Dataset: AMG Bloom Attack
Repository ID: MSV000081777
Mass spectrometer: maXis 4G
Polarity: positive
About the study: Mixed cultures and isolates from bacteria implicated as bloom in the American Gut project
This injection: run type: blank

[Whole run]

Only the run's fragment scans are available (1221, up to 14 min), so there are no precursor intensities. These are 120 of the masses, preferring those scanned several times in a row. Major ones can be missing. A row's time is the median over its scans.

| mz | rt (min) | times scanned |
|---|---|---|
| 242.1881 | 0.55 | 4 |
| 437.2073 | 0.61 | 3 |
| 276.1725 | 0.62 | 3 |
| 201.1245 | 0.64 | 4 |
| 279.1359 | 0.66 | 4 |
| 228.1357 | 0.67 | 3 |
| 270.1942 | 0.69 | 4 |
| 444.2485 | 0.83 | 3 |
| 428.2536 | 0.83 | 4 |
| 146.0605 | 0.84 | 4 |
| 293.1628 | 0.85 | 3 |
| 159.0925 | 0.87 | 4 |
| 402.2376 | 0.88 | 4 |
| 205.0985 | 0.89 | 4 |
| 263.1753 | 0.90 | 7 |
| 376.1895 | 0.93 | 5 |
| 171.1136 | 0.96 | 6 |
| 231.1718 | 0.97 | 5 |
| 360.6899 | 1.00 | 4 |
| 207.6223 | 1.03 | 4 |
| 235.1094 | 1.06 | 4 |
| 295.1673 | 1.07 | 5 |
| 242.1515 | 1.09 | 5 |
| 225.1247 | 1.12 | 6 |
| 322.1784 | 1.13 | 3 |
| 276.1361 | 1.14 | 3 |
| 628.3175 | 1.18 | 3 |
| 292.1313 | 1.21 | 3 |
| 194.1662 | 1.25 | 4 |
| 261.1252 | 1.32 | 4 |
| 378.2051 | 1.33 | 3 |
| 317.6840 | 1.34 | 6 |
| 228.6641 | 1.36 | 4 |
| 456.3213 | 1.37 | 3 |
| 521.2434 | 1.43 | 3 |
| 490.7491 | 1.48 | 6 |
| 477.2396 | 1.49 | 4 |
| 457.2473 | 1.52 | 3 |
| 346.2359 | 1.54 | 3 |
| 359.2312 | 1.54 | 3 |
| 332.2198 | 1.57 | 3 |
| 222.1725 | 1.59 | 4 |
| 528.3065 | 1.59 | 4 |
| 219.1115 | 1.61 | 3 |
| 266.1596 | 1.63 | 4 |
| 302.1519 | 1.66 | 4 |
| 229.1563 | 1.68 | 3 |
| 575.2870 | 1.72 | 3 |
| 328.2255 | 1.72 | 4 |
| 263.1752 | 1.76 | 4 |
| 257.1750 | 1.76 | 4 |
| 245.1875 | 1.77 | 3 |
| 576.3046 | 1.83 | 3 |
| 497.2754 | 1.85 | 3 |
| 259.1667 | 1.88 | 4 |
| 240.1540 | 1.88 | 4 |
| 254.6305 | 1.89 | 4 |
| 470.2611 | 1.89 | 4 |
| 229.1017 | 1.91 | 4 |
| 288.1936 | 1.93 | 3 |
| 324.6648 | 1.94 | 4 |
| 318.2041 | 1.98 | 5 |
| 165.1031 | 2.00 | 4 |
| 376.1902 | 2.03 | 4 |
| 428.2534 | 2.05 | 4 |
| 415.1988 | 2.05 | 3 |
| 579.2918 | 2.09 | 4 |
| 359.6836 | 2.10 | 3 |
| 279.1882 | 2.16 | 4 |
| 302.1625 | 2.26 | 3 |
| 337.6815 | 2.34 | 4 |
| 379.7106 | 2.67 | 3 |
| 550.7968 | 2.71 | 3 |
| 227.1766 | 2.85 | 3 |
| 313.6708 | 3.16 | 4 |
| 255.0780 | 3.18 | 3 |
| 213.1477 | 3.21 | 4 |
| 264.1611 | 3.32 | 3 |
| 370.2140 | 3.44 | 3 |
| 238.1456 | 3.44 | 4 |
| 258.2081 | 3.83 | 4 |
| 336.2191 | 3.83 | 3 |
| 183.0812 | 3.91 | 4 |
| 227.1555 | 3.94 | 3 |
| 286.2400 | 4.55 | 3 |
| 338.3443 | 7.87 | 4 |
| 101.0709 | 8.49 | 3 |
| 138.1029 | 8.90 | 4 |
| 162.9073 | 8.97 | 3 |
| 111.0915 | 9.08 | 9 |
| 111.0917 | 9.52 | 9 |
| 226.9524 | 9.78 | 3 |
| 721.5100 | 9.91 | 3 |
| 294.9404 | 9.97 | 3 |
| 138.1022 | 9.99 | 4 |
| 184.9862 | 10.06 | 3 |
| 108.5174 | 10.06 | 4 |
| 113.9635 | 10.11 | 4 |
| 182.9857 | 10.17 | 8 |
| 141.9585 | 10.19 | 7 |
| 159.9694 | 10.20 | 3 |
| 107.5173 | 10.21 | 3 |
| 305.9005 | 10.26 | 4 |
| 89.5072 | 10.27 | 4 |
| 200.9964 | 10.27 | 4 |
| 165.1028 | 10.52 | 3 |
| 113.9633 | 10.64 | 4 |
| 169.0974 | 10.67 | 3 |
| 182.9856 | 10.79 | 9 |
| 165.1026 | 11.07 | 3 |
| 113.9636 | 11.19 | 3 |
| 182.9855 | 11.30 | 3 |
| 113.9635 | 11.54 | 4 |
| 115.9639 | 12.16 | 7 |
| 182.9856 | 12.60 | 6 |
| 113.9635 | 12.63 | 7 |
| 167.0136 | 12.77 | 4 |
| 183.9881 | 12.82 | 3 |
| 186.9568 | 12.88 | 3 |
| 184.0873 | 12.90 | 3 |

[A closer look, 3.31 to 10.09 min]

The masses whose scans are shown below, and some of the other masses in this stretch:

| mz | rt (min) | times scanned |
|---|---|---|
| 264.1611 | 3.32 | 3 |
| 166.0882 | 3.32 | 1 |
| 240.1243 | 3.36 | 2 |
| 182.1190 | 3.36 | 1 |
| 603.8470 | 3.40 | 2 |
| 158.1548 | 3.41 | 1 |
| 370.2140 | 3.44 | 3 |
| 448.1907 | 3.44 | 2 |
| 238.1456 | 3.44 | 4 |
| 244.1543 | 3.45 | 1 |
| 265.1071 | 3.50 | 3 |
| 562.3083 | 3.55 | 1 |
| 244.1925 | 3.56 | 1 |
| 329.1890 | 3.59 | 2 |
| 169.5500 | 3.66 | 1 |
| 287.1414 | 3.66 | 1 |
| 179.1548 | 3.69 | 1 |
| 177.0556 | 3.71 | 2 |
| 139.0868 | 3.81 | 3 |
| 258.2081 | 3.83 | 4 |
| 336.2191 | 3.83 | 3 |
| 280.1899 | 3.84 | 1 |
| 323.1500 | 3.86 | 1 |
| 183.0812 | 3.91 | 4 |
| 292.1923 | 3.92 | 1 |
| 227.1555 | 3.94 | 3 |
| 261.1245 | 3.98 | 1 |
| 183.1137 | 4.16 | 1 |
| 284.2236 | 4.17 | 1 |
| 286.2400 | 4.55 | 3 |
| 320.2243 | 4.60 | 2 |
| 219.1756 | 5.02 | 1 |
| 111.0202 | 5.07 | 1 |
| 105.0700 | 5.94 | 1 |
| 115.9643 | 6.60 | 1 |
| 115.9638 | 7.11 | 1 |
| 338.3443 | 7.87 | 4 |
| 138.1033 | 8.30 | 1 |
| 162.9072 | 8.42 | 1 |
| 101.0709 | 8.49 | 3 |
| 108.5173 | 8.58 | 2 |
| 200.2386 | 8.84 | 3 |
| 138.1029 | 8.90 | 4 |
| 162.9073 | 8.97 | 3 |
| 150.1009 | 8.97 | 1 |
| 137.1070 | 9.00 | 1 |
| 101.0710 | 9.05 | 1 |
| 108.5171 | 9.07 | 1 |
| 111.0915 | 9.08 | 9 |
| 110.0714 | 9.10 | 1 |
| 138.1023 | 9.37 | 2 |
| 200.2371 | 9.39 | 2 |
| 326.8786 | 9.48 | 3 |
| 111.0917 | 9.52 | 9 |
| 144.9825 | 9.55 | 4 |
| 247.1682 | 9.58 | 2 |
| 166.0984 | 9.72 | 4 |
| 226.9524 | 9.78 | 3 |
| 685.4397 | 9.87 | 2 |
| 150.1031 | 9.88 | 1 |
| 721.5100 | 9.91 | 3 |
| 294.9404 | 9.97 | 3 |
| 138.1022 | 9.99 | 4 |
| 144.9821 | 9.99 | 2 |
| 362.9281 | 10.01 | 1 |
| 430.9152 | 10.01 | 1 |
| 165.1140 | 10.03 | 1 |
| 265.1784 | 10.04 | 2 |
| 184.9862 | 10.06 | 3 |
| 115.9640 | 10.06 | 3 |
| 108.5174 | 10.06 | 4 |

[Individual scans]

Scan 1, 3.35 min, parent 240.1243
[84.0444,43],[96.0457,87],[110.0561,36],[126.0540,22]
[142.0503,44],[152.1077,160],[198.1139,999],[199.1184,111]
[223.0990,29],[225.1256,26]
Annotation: C12H18NO4+; most likely C12H17NO4 as [M+H]+. No structure assigned. (p = 0.95).
Peak assignments:
m/z 84.0444 C4H6NO+
m/z 96.0457 C5H6NO+
m/z 142.0503 C6H8NO3+ (C6H10O lost)
m/z 152.1077 C9H14NO+ (C3H4O3 lost)
m/z 198.1139 C10H16NO3+ (C2H2O lost)

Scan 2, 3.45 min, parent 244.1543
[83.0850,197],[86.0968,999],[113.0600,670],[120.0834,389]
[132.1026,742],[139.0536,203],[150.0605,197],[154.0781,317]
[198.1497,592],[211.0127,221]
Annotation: Composition C12H22NO4+; not identified further. (p = 0.96).
Peak assignments:
m/z 83.0850 C6H11+
m/z 86.0968 C5H12N+
m/z 113.0600 C6H9O2+
m/z 132.1026 C6H14NO2+
m/z 198.1497 C11H20NO2+ (CH2O2 lost)

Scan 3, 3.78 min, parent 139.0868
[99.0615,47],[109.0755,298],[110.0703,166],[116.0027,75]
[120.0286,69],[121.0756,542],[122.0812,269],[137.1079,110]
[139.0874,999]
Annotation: C7H11N2O+; most likely C7H10N2O as [M+H]+. No structure assigned. This scan alone may not settle the call. (p = 0.85).
Candidates for C7H10N2O [M+H]+, with the chance of each:
0.30 N-[(Z)-(4-methyl-1H-pyridin-2-ylidene)methyl]hydroxylamine, CC1=CC(=CNO)NC=C1
0.07 3-(2-methyl-1H-imidazol-5-yl)prop-2-en-1-ol, Cc1ncc(C=CCO)[nH]1
0.06 (5-ethenyl-1-methylimidazol-2-yl)methanol, C=Cc1cnc(CO)n1C
0.57 not listed
Peak assignments:
m/z 109.0755 C6H9N2+ (CH2O lost)
m/z 121.0756 C7H9N2+ (H2O lost)
m/z 139.0874 precursor

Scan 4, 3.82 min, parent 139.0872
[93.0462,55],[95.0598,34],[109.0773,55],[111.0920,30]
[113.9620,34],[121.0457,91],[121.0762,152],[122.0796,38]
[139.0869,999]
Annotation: C7H11N2O+; most likely C7H10N2O as [M+H]+. No structure assigned. (p = 0.89).
Peak assignments:
m/z 93.0462 C5H5N2+ (C2H6O lost)
m/z 95.0598 C5H7N2+ (C2H4O lost)
m/z 109.0773 C6H9N2+ (CH2O lost)
m/z 111.0920 C6H11N2+ (CO lost)
m/z 121.0762 C7H9N2+ (H2O lost)
m/z 139.0869 precursor

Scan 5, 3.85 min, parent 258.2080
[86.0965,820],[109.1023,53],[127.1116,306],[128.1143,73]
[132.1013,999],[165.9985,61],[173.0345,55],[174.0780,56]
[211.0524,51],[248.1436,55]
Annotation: [M+H]+ of C14H27NO3; a weak lead is Leu-C8:0, CCCCCCCC(=O)NC(CC(C)C)C(=O)O or something close to it. This scan alone may not settle the call. (p = 0.54).
Candidates for C14H27NO3 [M+H]+, with the chance of each:
0.28 Leu-C8:0, CCCCCCCC(=O)NC(CC(C)C)C(=O)O
0.72 not listed
Peak assignments:
m/z 86.0965 C5H12N+
m/z 109.1023 C8H13+
m/z 127.1116 C8H15O+
m/z 132.1013 C6H14NO2+

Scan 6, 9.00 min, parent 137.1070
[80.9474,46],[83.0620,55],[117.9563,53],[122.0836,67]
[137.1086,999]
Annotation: C8H13N2+; most likely C8H12N2 as [M+H]+. No structure assigned. (p = 0.92).
Peak assignments:
m/z 83.0620 C4H7N2+ (C4H6 lost)
m/z 137.1086 precursor

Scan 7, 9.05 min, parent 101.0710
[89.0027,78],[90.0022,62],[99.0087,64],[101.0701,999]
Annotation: Best ion formula, uncertain: C4H9N2O+.

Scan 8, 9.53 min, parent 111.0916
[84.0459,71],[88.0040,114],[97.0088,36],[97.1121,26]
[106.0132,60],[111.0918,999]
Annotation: Best ion formula, uncertain: C6H11N2+.

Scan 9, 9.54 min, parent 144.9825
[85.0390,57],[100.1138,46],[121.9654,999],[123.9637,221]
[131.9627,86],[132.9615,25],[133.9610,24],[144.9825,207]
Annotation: Reads as inorganic or metal-containing ion. This scan alone may not settle the call. (p = 0.78)

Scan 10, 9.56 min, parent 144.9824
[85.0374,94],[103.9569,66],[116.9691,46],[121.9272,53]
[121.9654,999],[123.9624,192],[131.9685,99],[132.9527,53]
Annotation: Reads as inorganic or metal-containing ion. (p = 0.80)

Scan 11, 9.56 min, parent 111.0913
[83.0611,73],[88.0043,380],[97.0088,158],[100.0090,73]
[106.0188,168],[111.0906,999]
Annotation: Best ion formula, uncertain: C6H11N2+.

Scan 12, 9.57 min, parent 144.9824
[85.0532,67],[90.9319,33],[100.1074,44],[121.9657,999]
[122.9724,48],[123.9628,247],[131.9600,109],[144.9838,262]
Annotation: Reads as inorganic or metal-containing ion. (p = 0.80)

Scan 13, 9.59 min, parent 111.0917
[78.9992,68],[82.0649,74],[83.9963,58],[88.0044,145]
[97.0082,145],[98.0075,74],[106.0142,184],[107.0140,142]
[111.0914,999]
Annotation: Best ion formula, uncertain: C6H11N2+.

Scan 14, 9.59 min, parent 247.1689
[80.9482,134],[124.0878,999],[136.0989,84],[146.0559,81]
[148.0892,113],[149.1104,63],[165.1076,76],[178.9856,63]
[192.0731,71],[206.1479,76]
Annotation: Composition C12H19N6+; not identified further. This scan alone may not settle the call. (p = 0.93).
Peak assignments:
m/z 124.0878 C6H10N3+

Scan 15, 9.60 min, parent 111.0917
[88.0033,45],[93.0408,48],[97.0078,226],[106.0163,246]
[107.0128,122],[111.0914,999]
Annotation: Best ion formula, uncertain: C6H11N2+.

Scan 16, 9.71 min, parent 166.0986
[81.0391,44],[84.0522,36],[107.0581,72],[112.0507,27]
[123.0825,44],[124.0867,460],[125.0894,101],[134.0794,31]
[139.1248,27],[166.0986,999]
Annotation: C8H12N3O+; most likely C8H11N3O as [M+H]+. No structure assigned. This scan alone may not settle the call. (p = 0.77).
Peak assignments:
m/z 112.0507 C4H6N3O+ (C4H6 lost)
m/z 124.0867 C6H10N3+ (C2H2O lost)
m/z 166.0986 precursor

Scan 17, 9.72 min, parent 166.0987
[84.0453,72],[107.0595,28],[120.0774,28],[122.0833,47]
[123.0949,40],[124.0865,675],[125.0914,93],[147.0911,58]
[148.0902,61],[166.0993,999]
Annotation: Best ion formula, uncertain: C8H12N3O+. (p = 0.52).
Candidates for C8H11N3O [M+H]+, with the chance of each:
0.19 N-(4,6-dimethylpyrimidin-2-yl)acetamide, CC(=O)Nc1nc(C)cc(C)n1
0.81 not listed
Peak assignments:
m/z 84.0453 C4H6NO+ (C4H6N2 lost)
m/z 107.0595 C6H7N2+ (C2H5NO lost)
m/z 124.0865 C6H10N3+ (C2H2O lost)
m/z 166.0993 precursor

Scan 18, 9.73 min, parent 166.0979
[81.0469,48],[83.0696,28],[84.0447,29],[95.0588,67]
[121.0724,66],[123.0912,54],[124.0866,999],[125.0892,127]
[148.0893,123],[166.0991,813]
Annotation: C8H12N3O+; most likely C8H11N3O as [M+H]+. No structure assigned. This scan alone may not settle the call. (p = 0.83).
Candidates for C8H11N3O [M+H]+, with the chance of each:
0.08 N-(2,5-dimethylpyrimidin-4-yl)acetamide, CC(=O)Nc1nc(C)ncc1C (in silico)
0.04 CC(=O)Nc1cnc(C)nc1C (in silico)
0.03 CC(=O)Nc1nc(C)cnc1C (in silico)
0.85 not listed
Peak assignments:
m/z 123.0912 C7H11N2+ (HNCO lost)
m/z 124.0866 C6H10N3+ (C2H2O lost)
m/z 166.0991 precursor

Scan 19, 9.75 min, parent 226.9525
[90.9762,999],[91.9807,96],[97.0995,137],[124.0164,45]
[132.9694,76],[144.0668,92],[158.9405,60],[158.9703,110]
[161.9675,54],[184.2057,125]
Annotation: Reads as salt cluster ion. This scan alone may not settle the call. (p = 0.95)

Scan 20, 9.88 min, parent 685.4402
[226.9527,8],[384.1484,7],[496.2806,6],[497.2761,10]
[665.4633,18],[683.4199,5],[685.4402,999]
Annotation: Best ion formula, uncertain: C42H63NaO4P+. This ion alone may not settle the call.

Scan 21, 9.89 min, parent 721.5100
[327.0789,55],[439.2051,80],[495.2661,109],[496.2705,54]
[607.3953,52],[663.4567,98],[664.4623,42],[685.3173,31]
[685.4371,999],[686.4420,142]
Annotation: Best ion formula, uncertain: C44H70N2O4P+. This ion alone may not settle the call. Much of the strong signal is not assigned to this ion.

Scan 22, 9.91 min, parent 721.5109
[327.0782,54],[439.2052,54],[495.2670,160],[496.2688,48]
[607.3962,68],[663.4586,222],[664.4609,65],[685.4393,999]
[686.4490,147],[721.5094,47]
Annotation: Best ion formula, uncertain: C44H70N2O4P+. This ion alone may not settle the call. Much of the strong signal is not assigned to this ion.

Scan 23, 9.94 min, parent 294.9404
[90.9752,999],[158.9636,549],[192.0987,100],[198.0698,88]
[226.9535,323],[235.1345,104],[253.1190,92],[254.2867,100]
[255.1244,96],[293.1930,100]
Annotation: Reads as salt cluster ion. (p = 0.80)

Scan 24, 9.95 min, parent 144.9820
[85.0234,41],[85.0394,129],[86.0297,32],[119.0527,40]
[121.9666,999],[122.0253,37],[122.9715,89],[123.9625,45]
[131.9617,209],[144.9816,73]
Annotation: Reads as inorganic or metal-containing ion. (p = 0.80)

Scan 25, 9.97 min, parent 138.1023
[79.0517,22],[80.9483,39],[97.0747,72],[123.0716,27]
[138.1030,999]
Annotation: Best ion formula, uncertain: C7H12N3+.

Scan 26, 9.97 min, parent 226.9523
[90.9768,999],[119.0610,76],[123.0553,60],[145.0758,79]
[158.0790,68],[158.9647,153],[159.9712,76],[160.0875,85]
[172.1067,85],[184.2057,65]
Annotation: Reads as salt cluster ion. This scan alone may not settle the call. (p = 0.95)

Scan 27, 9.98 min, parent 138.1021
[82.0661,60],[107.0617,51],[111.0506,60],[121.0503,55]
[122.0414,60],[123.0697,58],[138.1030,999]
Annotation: Composition C7H12N3+; not identified further. This scan alone may not settle the call.

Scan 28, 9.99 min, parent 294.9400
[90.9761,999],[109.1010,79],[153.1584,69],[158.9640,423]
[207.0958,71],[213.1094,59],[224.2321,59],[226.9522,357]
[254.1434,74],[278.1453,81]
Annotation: Reads as salt cluster ion. (p = 0.80)

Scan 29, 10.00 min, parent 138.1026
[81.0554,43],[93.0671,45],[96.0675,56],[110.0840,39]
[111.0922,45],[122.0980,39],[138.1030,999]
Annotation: C7H12N3+; most likely C7H11N3 as [M+H]+. No structure assigned. (p = 0.86).
Candidates for C7H11N3 [M+H]+, with the chance of each:
0.18 2,4,6-triaminotoluene, Cc1c(N)cc(N)cc1N
0.05 1,2-diazabicyclo[3.2.1]octane-8-carbonitrile, N#CC1C2CCNN1CC2
0.05 1-ethyl-3-methyl-2H-imidazole-2-carbonitrile, CCN1C=CN(C)C1C#N
0.72 not listed
Peak assignments:
m/z 111.0922 C6H11N2+ (HCN lost)
m/z 138.1030 precursor

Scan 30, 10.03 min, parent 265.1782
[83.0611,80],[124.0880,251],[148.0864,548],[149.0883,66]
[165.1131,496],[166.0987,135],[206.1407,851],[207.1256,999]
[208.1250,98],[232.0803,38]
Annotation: Unassigned.

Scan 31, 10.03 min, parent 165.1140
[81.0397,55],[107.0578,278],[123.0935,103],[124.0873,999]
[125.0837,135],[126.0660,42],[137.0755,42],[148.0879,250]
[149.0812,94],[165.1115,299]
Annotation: Composition C8H13N4+; not identified further. (p = 1.00).
Peak assignments:
m/z 123.0935 C7H11N2+ (CH2N2 lost)
m/z 124.0873 C6H10N3+ (C2H3N lost)
m/z 125.0837 C5H9N4+ (C3H4 lost)
m/z 148.0879 C8H10N3+ (NH3 lost)
m/z 149.0812 C7H9N4+ (CH4 lost)

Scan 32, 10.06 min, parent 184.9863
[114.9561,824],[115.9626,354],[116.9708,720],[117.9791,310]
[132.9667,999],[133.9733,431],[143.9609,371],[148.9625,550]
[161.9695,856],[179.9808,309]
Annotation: Reads as inorganic or metal-containing ion. (p = 0.80)

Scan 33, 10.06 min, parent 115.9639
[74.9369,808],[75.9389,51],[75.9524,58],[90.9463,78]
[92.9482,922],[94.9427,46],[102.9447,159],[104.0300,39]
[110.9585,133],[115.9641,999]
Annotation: Reads as inorganic or metal-containing ion. (p = 0.80)

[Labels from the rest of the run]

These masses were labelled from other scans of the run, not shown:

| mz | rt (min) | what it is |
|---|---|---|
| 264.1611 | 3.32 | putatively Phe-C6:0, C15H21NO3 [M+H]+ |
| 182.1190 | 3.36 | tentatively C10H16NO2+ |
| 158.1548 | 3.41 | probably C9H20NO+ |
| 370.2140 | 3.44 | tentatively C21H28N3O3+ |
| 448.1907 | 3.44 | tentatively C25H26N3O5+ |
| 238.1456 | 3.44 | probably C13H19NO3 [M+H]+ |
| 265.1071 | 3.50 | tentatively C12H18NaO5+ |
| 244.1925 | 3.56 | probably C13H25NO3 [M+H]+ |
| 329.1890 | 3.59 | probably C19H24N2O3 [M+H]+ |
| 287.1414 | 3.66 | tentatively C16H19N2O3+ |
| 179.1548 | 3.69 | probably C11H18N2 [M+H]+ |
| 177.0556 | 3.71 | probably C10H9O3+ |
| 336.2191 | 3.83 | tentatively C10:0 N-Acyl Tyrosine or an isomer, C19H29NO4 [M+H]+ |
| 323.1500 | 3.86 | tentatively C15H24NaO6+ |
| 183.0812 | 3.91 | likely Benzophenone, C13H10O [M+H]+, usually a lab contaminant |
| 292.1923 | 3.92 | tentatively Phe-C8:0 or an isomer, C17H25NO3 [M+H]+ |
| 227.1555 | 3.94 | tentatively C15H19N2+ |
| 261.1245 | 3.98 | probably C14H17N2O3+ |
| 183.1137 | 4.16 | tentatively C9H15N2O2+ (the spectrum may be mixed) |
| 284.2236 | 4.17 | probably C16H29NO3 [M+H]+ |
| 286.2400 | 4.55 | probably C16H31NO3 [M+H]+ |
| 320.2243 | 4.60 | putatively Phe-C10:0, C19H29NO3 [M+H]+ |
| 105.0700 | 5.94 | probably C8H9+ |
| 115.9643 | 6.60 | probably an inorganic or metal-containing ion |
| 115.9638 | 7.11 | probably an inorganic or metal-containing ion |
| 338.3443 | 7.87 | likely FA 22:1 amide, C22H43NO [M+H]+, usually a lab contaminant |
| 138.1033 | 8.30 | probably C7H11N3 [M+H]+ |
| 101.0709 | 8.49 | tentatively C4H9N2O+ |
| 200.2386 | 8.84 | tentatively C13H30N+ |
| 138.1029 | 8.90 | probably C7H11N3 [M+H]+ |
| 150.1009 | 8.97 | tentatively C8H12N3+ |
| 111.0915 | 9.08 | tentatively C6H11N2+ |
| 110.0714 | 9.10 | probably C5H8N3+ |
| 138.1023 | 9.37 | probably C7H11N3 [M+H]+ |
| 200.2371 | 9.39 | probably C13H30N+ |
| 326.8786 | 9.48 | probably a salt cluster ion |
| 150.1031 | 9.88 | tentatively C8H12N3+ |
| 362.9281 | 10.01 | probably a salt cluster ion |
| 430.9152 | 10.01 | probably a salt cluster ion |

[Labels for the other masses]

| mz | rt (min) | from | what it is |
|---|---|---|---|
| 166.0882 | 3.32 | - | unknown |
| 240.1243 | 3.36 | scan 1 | probably C12H17NO4 [M+H]+ |
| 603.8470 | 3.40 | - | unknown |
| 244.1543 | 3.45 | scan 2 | C12H22NO4+ |
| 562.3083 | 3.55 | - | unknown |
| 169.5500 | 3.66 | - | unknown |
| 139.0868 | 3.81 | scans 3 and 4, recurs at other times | probably C7H10N2O [M+H]+ (perhaps background, or a peak's tail) |
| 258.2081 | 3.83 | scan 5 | tentatively Leu-C8:0 or an isomer, C14H27NO3 [M+H]+ |
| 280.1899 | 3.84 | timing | probably [M+Na]+ of the molecule that gives 258.2081 (tentatively Leu-C8:0 or an isomer) |
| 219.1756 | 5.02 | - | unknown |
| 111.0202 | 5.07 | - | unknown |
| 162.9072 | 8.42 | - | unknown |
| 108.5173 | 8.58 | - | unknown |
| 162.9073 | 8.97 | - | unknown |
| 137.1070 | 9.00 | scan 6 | probably C8H12N2 [M+H]+ |
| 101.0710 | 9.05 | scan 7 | tentatively C4H9N2O+ |
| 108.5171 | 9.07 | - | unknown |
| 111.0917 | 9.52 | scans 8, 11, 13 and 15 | tentatively C6H11N2+ |
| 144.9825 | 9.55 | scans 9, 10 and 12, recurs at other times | probably an inorganic or metal-containing ion (perhaps background, or a peak's tail) |
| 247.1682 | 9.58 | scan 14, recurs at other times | probably C12H19N6+ (perhaps background, or a peak's tail) |
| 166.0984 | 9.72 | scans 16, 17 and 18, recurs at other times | probably C8H11N3O [M+H]+ (perhaps background, or a peak's tail) |
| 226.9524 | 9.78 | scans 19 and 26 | probably a salt cluster ion |
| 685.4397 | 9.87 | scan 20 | tentatively C42H63NaO4P+ |
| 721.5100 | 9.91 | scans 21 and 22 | tentatively C44H70N2O4P+ (the spectrum may be mixed) |
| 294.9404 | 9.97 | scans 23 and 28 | probably a salt cluster ion |
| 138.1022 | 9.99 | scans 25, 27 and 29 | probably C7H11N3 [M+H]+ |
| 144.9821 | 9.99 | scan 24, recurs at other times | probably an inorganic or metal-containing ion (perhaps background, or a peak's tail) |
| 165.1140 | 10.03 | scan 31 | C8H13N4+ |
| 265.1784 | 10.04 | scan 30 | unknown |
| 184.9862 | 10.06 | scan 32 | probably an inorganic or metal-containing ion |
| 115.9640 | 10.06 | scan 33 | probably an inorganic or metal-containing ion |
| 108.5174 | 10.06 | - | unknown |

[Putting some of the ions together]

- At 3.83 min, 2 masses probably come from one molecule, tentatively Leu-C8:0 or an isomer (C14H27NO3): 258.2081 [M+H]+ and 280.1899 [M+Na]+.